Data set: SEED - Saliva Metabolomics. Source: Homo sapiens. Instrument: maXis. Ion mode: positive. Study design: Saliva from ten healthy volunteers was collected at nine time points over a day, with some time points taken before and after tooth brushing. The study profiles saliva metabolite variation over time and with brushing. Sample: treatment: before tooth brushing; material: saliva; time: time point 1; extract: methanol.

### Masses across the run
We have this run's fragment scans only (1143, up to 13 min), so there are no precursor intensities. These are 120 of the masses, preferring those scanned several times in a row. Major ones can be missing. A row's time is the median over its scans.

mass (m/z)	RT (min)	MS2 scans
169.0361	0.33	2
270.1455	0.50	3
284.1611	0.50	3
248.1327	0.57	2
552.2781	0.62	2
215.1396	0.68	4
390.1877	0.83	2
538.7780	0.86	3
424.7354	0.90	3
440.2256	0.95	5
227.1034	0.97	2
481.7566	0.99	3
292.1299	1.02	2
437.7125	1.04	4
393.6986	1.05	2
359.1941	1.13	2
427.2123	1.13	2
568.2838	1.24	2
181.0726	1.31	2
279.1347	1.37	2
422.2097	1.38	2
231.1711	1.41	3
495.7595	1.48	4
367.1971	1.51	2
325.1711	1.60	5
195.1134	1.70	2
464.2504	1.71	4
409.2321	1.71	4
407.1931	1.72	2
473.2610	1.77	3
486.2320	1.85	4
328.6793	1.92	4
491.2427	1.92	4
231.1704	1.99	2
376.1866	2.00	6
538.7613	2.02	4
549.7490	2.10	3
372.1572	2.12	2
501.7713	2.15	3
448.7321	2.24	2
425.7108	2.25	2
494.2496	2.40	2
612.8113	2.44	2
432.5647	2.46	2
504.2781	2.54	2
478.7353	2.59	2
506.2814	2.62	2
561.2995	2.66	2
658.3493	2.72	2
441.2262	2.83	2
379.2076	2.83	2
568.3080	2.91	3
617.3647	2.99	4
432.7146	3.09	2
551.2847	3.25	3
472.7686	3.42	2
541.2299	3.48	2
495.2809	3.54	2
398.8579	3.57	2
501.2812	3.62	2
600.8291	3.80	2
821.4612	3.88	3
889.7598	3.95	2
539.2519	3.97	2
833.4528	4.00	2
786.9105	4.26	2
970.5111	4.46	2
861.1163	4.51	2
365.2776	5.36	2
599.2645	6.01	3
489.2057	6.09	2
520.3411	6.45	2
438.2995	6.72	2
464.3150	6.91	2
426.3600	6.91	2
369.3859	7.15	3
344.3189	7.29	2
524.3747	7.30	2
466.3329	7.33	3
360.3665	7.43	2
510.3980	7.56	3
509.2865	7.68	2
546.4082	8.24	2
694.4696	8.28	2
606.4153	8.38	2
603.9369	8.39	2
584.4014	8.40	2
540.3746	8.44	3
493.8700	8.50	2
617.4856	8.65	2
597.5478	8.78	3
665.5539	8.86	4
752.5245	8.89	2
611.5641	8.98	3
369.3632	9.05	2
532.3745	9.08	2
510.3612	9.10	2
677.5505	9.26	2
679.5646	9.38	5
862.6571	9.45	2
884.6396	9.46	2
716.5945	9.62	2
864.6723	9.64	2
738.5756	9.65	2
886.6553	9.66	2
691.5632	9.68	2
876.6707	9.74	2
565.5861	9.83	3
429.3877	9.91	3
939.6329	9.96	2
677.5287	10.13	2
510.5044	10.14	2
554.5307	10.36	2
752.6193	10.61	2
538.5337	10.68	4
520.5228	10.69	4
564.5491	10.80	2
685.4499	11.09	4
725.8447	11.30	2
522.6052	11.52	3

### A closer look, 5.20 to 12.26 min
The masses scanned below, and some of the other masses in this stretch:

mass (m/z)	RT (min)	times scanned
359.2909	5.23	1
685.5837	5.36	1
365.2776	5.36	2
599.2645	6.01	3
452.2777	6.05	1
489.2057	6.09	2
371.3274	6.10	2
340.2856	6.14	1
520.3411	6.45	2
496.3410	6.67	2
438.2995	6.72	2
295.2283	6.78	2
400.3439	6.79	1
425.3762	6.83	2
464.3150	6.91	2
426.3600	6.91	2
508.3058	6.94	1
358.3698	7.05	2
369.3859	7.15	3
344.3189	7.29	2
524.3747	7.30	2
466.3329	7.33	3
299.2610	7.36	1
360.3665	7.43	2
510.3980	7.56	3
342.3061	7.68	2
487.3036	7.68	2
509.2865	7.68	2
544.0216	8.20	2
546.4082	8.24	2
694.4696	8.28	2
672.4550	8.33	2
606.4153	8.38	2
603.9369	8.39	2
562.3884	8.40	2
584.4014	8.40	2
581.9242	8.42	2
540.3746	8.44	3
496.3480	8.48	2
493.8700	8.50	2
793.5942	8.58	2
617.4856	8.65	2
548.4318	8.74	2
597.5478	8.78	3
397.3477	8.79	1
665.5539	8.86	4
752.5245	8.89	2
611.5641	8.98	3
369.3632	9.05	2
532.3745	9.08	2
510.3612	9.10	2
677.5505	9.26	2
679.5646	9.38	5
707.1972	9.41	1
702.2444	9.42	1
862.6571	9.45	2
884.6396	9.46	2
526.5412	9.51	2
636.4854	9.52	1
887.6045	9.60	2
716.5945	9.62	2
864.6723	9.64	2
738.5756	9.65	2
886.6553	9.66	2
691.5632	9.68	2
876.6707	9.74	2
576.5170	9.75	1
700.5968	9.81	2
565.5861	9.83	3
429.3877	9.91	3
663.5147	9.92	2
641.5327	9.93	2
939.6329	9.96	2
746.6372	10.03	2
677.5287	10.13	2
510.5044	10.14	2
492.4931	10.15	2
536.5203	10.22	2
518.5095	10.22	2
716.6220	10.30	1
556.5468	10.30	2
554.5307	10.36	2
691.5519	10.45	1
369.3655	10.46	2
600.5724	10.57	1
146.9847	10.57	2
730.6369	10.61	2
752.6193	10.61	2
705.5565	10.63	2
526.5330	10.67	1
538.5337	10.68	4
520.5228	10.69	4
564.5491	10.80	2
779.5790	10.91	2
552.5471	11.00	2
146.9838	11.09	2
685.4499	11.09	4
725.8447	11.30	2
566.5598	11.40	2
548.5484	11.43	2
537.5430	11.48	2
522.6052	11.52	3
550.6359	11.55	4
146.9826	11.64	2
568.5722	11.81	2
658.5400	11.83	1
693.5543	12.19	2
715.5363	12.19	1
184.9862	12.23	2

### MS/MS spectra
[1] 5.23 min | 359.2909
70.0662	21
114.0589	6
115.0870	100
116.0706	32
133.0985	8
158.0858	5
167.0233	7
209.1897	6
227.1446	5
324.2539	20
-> Tentatively 3-hydroxytetradecanoyl ornithine, CCCCCCCCCCCC(O)CC(=O)NC(CCCN)C(=O)O or a related isomer (C19H38N2O4, [M+H]+). Class: Carboxylic acids and derivatives.
Annotated peaks: 70.0662 C4H8N+; 115.0870 C5H11N2O+; 116.0706 C5H10NO2+; 133.0985 C5H13N2O2+; 324.2539 C19H34NO3+ loss of H2O + NH3

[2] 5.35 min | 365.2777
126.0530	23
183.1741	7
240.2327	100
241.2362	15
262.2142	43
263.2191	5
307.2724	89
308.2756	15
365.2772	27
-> Lauramidopropyl betaine, CCCCCCCCCCCC(=O)NCCC[N+](C)(C)CC(=O)[O-] or a close isomer (C19H38N2O3, [M+Na]+). Class: Carboxylic acids and derivatives.
Annotated peaks: 126.0530 C4H9NNaO2+; 240.2327 C15H30NO+; 307.2724 C17H36N2NaO+ loss of C2H2O2; 365.2772 precursor

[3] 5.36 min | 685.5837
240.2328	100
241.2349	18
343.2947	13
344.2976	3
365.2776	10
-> Appears at about the same time as scan 2, and the two masses fit one molecule, C19H38N2O3, as [M+Na]+ there and [2M+H]+ here. So this ion is probably C38H77N4O6+.
Annotated peaks: 240.2328 C15H30NO+; 365.2776 C16H37N4O5+

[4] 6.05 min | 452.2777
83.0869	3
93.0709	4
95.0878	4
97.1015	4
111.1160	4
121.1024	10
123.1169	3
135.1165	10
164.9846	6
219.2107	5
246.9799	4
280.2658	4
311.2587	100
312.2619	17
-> Lipid: LPE 16:1 (C21H42NO7P, [M+H]+).
Annotated peaks: 121.1024 C9H13+; 311.2587 C19H35O3+

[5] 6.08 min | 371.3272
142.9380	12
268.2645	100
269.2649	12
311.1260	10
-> Tentative composition C21H43N2O3+.
Annotated peaks: 268.2645 C17H34NO+

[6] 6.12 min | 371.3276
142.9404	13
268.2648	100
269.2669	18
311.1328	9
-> Composition C21H43N2O3+; not identified further.
Annotated peaks: 268.2648 C17H34NO+

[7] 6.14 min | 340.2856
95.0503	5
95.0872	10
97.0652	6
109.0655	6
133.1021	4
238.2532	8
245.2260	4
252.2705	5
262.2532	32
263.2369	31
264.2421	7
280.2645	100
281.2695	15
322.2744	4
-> Composition C20H38NO3+; not identified further.
Annotated peaks: 95.0503 C6H7O+; 97.0652 C6H9O+; 109.0655 C7H9O+; 133.1021 C10H13+; 252.2705 C17H34N+ loss of C3H4O3; 262.2532 C18H32N+ loss of C2H6O3; 280.2645 C18H34NO+ loss of C2H4O2; 322.2744 C20H36NO2+ loss of H2O
Ranked candidates for C20H37NO3 [M+H]+: N-[(E,2S)-1-hydroxy-3-oxooctadec-4-en-2-yl]acetamide, CCCCCCCCCCCCCC=CC(=O)C(CO)NC(C)=O: 39%; N-(4-oxo-6-tridecyloxan-3-yl)acetamide, CCCCCCCCCCCCCC1CC(=O)C(NC(C)=O)CO1: 5%; CCCCCCCCCCCCCC=CC(=O)C(N)COC(C)=O (in silico): 3%; not listed: 53%

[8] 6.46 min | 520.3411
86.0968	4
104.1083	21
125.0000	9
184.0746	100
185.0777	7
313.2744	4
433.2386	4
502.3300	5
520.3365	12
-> Level 3: LPC 18:2 | C26H50NO7P | [M+H]+.
Annotated peaks: 86.0968 C5H12N+; 104.1083 C5H14NO+; 125.0000 C2H6O4P+; 184.0746 C5H15NO4P+; 433.2386 C21H38O7P+ loss of C5H13N; 502.3300 C26H49NO6P+ loss of H2O

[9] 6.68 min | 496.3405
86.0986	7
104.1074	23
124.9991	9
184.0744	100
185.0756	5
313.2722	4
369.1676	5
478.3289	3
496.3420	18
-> Level 3: LPC 16:0 | C24H50NO7P | [M+H]+. The spectrum gives chain length, not branching or attachment site.
Annotated peaks: 104.1074 C5H14NO+; 184.0744 C5H15NO4P+; 496.3420 precursor

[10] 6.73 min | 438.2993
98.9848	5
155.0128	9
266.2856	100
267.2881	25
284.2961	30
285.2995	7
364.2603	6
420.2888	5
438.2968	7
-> Likely formula C21H44NO6P ([M+H]+, ion C21H45NO6P+). Class: Glycerophospholipids.
Annotated peaks: 98.9848 H4O4P+; 266.2856 C18H36N+; 284.2961 C18H38NO+; 420.2888 C21H43NO5P+ loss of H2O; 438.2968 precursor

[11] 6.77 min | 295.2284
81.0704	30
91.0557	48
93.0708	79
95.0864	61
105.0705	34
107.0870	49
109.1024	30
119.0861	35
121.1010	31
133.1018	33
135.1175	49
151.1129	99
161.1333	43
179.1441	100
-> Likely formula C18H30O3 ([M+H]+, ion C18H31O3+).
Annotated peaks: 81.0704 C6H9+; 91.0557 C7H7+; 93.0708 C7H9+; 95.0864 C7H11+; 105.0705 C8H9+; 107.0870 C8H11+; 109.1024 C8H13+; 119.0861 C9H11+; 121.1010 C9H13+; 133.1018 C10H13+; 135.1175 C10H15+; 151.1129 C10H15O+; 161.1333 C12H17+; 179.1441 C12H19O+

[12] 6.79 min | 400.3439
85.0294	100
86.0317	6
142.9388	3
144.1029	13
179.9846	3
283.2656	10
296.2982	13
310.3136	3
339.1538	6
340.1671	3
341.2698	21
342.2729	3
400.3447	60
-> acylcarnitine; CAR 16:0; C23H45NO4; [M+H]+.
Annotated peaks: 85.0294 C4H5O2+; 144.1029 C7H14NO2+; 283.2656 C18H35O2+; 341.2698 C20H37O4+ loss of C3H9N; 400.3447 precursor

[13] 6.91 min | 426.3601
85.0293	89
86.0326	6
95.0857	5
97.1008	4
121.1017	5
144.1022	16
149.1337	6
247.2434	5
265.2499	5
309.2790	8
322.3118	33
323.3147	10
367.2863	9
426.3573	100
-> CAR 18:1, C25H47NO4, [M+H]+; acylcarnitine by its class-specific fragments.
Annotated peaks: 85.0293 C4H5O2+; 95.0857 C7H11+; 97.1008 C7H13+; 121.1017 C9H13+; 144.1022 C7H14NO2+; 149.1337 C11H17+; 247.2434 C18H31+; 322.3118 C21H40NO+; 367.2863 C22H39O4+ loss of C3H9N; 426.3573 precursor

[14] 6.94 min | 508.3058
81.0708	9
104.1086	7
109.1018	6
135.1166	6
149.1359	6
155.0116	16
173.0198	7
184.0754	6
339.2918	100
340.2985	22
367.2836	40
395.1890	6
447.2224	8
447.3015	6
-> Tentative composition C24H47NO8P+. This ion alone may not settle the call.
Annotated peaks: 81.0708 C6H9+; 104.1086 C5H14NO+; 109.1018 C8H13+; 135.1166 C10H15+; 155.0116 C3H8O5P+; 184.0754 C5H15NO4P+; 339.2918 C21H39O3+

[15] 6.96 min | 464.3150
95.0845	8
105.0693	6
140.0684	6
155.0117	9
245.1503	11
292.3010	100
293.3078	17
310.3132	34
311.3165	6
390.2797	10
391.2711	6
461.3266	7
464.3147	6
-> Appears at about the same time as scan 13, and the two masses fit one molecule, C25H47NO4, as [M+H]+ there and [M+K]+ here. Without that clue: Likely formula C23H46NO6P ([M+H]+, ion C23H47NO6P+). Class: Glycerophospholipids.
Annotated peaks: 155.0117 C3H8O5P+; 292.3010 C20H38N+; 310.3132 C20H40NO+; 390.2797 C20H41NO4P+ loss of C3H6O2; 464.3147 precursor
Ranked candidates for C23H46NO6P [M+H]+: CCCCCC=CCC=CCCCCCCCCNCCOP(=O)(O)OCC(O)CO (in silico): 14%; not listed: 86%

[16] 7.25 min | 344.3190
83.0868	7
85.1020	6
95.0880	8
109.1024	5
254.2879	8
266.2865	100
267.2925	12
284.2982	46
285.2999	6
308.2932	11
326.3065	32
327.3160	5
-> Lipid Cer 20:0;O2 (C20H41NO3, [M+H]+); chains and positions are not fixed.
Annotated peaks: 83.0868 C6H11+; 85.1020 C6H13+; 109.1024 C8H13+; 266.2865 C18H36N+ loss of C2H6O3; 326.3065 C20H40NO2+ loss of H2O

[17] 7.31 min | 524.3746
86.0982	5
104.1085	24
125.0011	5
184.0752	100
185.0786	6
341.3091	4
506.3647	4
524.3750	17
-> LPC 18:0, C26H54NO7P, [M+H]+; lysophosphatidylcholine by its class-specific fragments.
Annotated peaks: 104.1085 C5H14NO+; 125.0011 C2H6O4P+; 184.0752 C5H15NO4P+; 506.3647 C26H53NO6P+ loss of H2O; 524.3750 precursor

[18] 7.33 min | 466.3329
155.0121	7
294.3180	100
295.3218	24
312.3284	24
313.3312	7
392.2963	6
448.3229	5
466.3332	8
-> Likely formula C23H48NO6P ([M+H]+, ion C23H49NO6P+). Class: Glycerophospholipids.
Annotated peaks: 155.0121 C3H8O5P+; 294.3180 C20H40N+; 312.3284 C20H42NO+; 392.2963 C20H43NO4P+ loss of C3H6O2; 448.3229 C23H47NO5P+ loss of H2O; 466.3332 precursor
Ranked candidates for C23H48NO6P [M+H]+: CCCCCCCCC=CCCCCCCCCNCCOP(=O)(O)OCC(O)CO (in silico): 9%; not listed: 91%

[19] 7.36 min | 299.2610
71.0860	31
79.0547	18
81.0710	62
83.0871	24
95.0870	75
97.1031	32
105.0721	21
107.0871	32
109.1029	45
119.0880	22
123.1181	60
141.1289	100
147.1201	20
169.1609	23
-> By mass alone: 141.1289 C9H17O+, 123.1181 C9H15+, 81.0710 C6H9+, 79.0547 C6H7+, 71.0860 C5H11+.

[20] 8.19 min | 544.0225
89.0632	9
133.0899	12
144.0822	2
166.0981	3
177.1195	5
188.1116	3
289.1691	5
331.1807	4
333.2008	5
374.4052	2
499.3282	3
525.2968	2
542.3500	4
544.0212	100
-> By mass alone: 166.0981 C8H12N3O+, 144.0822 C10H10N+.

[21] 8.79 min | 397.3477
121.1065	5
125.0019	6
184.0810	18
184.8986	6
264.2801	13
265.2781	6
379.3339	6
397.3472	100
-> Tentative composition C28H45O+.

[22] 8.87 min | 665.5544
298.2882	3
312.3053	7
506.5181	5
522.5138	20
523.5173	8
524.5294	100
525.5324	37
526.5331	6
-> Likely inorganic or metal-containing ion.

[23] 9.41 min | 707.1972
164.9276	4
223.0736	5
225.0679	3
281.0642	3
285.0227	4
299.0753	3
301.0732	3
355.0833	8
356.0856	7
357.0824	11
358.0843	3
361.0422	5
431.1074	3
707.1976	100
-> Candidate ion formulas, none certain: C34H36NaO15+ 0.32.

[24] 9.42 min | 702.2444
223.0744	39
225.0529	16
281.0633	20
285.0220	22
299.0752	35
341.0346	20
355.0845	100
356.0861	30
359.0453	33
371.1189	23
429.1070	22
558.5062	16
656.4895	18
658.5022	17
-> Unassigned.

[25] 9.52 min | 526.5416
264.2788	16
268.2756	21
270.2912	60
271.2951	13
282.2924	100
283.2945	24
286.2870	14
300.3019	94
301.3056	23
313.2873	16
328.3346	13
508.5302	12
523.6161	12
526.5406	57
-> Unassigned.

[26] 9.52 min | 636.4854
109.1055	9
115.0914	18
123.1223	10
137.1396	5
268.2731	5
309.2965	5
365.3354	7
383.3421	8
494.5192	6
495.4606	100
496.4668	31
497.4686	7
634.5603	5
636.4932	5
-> Tentative composition C37H66NO7+.
Annotated peaks: 495.4606 C35H59O+; 636.4932 precursor

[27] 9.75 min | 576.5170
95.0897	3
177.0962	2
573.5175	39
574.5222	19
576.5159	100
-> Likely inorganic or metal-containing ion.

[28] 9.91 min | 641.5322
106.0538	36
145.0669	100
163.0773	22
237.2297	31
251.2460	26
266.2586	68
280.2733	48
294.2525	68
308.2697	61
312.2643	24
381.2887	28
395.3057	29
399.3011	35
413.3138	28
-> No annotation.

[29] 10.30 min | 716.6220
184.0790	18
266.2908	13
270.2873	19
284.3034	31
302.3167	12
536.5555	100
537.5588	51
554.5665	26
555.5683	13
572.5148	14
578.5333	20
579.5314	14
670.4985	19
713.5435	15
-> Tentative composition C45H82NO5+.

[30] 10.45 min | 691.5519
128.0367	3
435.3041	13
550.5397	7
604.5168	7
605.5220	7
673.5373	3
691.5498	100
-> Likely inorganic or metal-containing ion.

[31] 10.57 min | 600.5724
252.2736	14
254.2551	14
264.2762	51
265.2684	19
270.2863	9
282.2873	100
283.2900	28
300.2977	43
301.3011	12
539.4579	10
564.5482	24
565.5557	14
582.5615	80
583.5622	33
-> Tentative composition C40H74NO2+. Much of the strong signal is not assigned to this ion.

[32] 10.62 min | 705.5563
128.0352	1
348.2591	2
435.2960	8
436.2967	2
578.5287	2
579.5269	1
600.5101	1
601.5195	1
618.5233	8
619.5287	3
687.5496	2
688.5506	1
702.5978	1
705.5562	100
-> Mass differences fit H2O to 687.5496. By mass alone: 128.0352 C5H6NO3+.

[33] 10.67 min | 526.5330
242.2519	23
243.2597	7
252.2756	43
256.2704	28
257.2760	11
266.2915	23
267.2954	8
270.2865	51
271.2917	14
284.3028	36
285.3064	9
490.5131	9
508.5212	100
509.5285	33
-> Tentative composition C32H68N3O2+. This ion alone may not settle the call. Much of the strong signal is not assigned to this ion.

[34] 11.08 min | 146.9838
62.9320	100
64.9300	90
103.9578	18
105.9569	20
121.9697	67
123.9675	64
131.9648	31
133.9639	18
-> Likely inorganic or metal-containing ion.

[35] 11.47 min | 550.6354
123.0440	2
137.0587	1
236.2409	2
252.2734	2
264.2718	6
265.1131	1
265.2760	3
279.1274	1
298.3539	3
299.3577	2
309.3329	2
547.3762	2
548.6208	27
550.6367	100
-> Likely inorganic or metal-containing ion. A better scan would help confirm this.

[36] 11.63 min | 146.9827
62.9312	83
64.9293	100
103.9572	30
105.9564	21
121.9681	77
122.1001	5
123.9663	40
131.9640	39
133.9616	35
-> Likely inorganic or metal-containing ion.

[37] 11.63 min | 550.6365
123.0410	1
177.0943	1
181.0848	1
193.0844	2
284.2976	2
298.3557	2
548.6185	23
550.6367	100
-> Likely inorganic or metal-containing ion.

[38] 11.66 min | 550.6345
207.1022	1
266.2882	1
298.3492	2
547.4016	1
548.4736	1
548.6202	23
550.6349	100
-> Likely inorganic or metal-containing ion. A better scan would help confirm this.

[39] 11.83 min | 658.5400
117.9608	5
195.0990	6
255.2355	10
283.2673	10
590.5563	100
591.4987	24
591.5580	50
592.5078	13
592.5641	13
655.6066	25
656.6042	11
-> Likely inorganic or metal-containing ion.

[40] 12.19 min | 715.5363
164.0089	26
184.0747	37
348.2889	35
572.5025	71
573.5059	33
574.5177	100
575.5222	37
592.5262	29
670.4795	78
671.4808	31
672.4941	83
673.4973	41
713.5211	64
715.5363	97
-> Composition C37H77N2NaO7P+; not identified further. Class: Organic phosphoric acids and derivatives. This ion alone may not settle the call.
Annotated peaks: 164.0089 C2H8NNaO4P+; 348.2889 C20H39NNaO2+; 574.5177 C35H69NNaO3+; 670.4795 C35H70NNaO7P+ loss of C2H7N; 715.5363 precursor

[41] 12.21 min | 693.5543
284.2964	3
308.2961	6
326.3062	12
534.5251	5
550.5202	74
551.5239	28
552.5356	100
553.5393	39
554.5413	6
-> Composition C37H78N2O7P+; not identified further. Class: Organic phosphoric acids and derivatives.
Annotated peaks: 308.2961 C20H38NO+; 326.3062 C20H40NO2+; 534.5251 C35H68NO2+; 550.5202 C35H68NO3+

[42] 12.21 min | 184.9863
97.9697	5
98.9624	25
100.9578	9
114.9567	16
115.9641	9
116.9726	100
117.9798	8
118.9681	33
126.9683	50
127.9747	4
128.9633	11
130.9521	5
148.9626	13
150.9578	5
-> Likely inorganic or metal-containing ion.

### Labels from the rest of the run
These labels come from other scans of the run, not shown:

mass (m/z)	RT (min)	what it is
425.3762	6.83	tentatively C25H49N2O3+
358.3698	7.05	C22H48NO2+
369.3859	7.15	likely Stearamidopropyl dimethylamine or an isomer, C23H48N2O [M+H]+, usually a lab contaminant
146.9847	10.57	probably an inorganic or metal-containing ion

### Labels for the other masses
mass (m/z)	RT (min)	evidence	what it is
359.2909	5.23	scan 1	tentatively 3-hydroxytetradecanoyl ornithine or an isomer, C19H38N2O4 [M+H]+
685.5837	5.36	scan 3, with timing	probably [2M+H]+ of the molecule that gives 365.2776 (Lauramidopropyl betaine or an isomer), usually a lab contaminant
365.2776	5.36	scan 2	Lauramidopropyl betaine or an isomer, C19H38N2O3 [M+Na]+, usually a lab contaminant
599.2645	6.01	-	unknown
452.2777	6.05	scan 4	LPE 16:1, C21H42NO7P [M+H]+
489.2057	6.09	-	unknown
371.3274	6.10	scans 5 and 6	tentatively C21H43N2O3+
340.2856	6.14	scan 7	C20H38NO3+
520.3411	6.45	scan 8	LPC 18:2, C26H50NO7P [M+H]+
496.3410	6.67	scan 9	LPC 16:0, C24H50NO7P [M+H]+
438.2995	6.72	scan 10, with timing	probably C21H44NO6P [M+H]+, though it may just be [M+K]+ of the molecule that gives 400.3439 (CAR 16:0)
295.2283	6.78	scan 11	probably C18H30O3 [M+H]+
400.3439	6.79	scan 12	CAR 16:0, C23H45NO4 [M+H]+
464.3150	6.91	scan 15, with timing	probably C23H46NO6P [M+H]+, though it may just be [M+K]+ of the molecule that gives 426.3600 (CAR 18:1)
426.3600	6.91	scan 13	CAR 18:1, C25H47NO4 [M+H]+
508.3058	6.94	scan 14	tentatively C24H47NO8P+
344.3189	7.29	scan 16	Cer 20:0;O2, C20H41NO3 [M+H]+
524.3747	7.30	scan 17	LPC 18:0, C26H54NO7P [M+H]+
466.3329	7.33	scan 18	probably C23H48NO6P [M+H]+
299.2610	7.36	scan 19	unknown
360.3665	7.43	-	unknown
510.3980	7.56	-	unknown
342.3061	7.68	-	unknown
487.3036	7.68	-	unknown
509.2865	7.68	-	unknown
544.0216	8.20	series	likely a PEG-type polymer or detergent, one of a series with steps of C2H4O
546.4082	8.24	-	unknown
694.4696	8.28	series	likely a PEG-type polymer or detergent, one of a series with steps of C2H4O
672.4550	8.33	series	likely a PEG-type polymer or detergent, one of a series with steps of C2H4O
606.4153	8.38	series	likely a PEG-type polymer or detergent, one of a series with steps of C2H4O
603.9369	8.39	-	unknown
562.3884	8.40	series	likely a PEG-type polymer or detergent, one of a series with steps of C2H4O
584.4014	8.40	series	likely a PEG-type polymer or detergent, one of a series with steps of C2H4O
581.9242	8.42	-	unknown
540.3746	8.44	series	likely a PEG-type polymer or detergent, one of a series with steps of C2H4O
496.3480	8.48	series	likely a PEG-type polymer or detergent, one of a series with steps of C2H4O
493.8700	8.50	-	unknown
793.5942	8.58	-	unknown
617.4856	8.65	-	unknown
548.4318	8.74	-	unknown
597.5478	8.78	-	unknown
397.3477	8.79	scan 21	tentatively C28H45O+
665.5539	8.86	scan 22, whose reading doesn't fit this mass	unknown
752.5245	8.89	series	likely a PEG-type polymer or detergent, one of a series with steps of C2H4O
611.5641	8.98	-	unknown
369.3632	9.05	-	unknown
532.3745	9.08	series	likely a PEG-type polymer or detergent, one of a series with steps of C2H4O
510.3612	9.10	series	likely a PEG-type polymer or detergent, one of a series with steps of C2H4O
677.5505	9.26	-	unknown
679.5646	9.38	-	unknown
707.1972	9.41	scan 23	unknown
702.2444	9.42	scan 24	unknown
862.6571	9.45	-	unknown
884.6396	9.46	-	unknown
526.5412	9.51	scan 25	unknown
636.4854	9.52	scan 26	tentatively C37H66NO7+
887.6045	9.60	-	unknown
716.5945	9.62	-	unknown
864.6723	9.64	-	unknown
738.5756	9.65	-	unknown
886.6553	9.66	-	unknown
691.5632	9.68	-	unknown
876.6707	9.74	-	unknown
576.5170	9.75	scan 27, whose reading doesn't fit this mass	unknown
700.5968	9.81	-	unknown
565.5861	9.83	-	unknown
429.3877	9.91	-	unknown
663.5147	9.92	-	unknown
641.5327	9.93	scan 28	unknown
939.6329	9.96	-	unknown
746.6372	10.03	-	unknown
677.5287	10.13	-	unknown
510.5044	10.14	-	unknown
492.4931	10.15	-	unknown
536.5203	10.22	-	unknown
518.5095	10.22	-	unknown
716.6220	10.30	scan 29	tentatively C45H82NO5+
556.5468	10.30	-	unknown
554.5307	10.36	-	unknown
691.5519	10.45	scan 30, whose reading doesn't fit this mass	unknown
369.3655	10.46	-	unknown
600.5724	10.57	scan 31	tentatively C40H74NO2+ (the spectrum may be mixed)
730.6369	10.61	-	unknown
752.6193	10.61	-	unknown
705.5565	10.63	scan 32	unknown
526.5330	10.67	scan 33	tentatively C32H68N3O2+ (the spectrum may be mixed)
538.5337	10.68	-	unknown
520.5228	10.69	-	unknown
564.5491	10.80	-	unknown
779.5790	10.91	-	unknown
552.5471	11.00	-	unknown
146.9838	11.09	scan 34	probably an inorganic or metal-containing ion
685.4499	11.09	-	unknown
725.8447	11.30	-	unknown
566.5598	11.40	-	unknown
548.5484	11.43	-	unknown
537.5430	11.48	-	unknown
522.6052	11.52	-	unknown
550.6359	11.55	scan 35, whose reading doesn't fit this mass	unknown
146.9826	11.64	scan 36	probably an inorganic or metal-containing ion
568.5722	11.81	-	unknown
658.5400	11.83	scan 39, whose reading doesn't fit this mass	unknown
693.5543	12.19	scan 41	C37H78N2O7P+
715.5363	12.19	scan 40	probably C37H77N2NaO7P+
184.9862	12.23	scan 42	probably an inorganic or metal-containing ion

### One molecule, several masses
- At 5.36 min, 2 masses probably come from one molecule, Lauramidopropyl betaine or an isomer (C19H38N2O3), usually a lab contaminant: 365.2776 [M+Na]+ and 685.5837 [2M+H]+.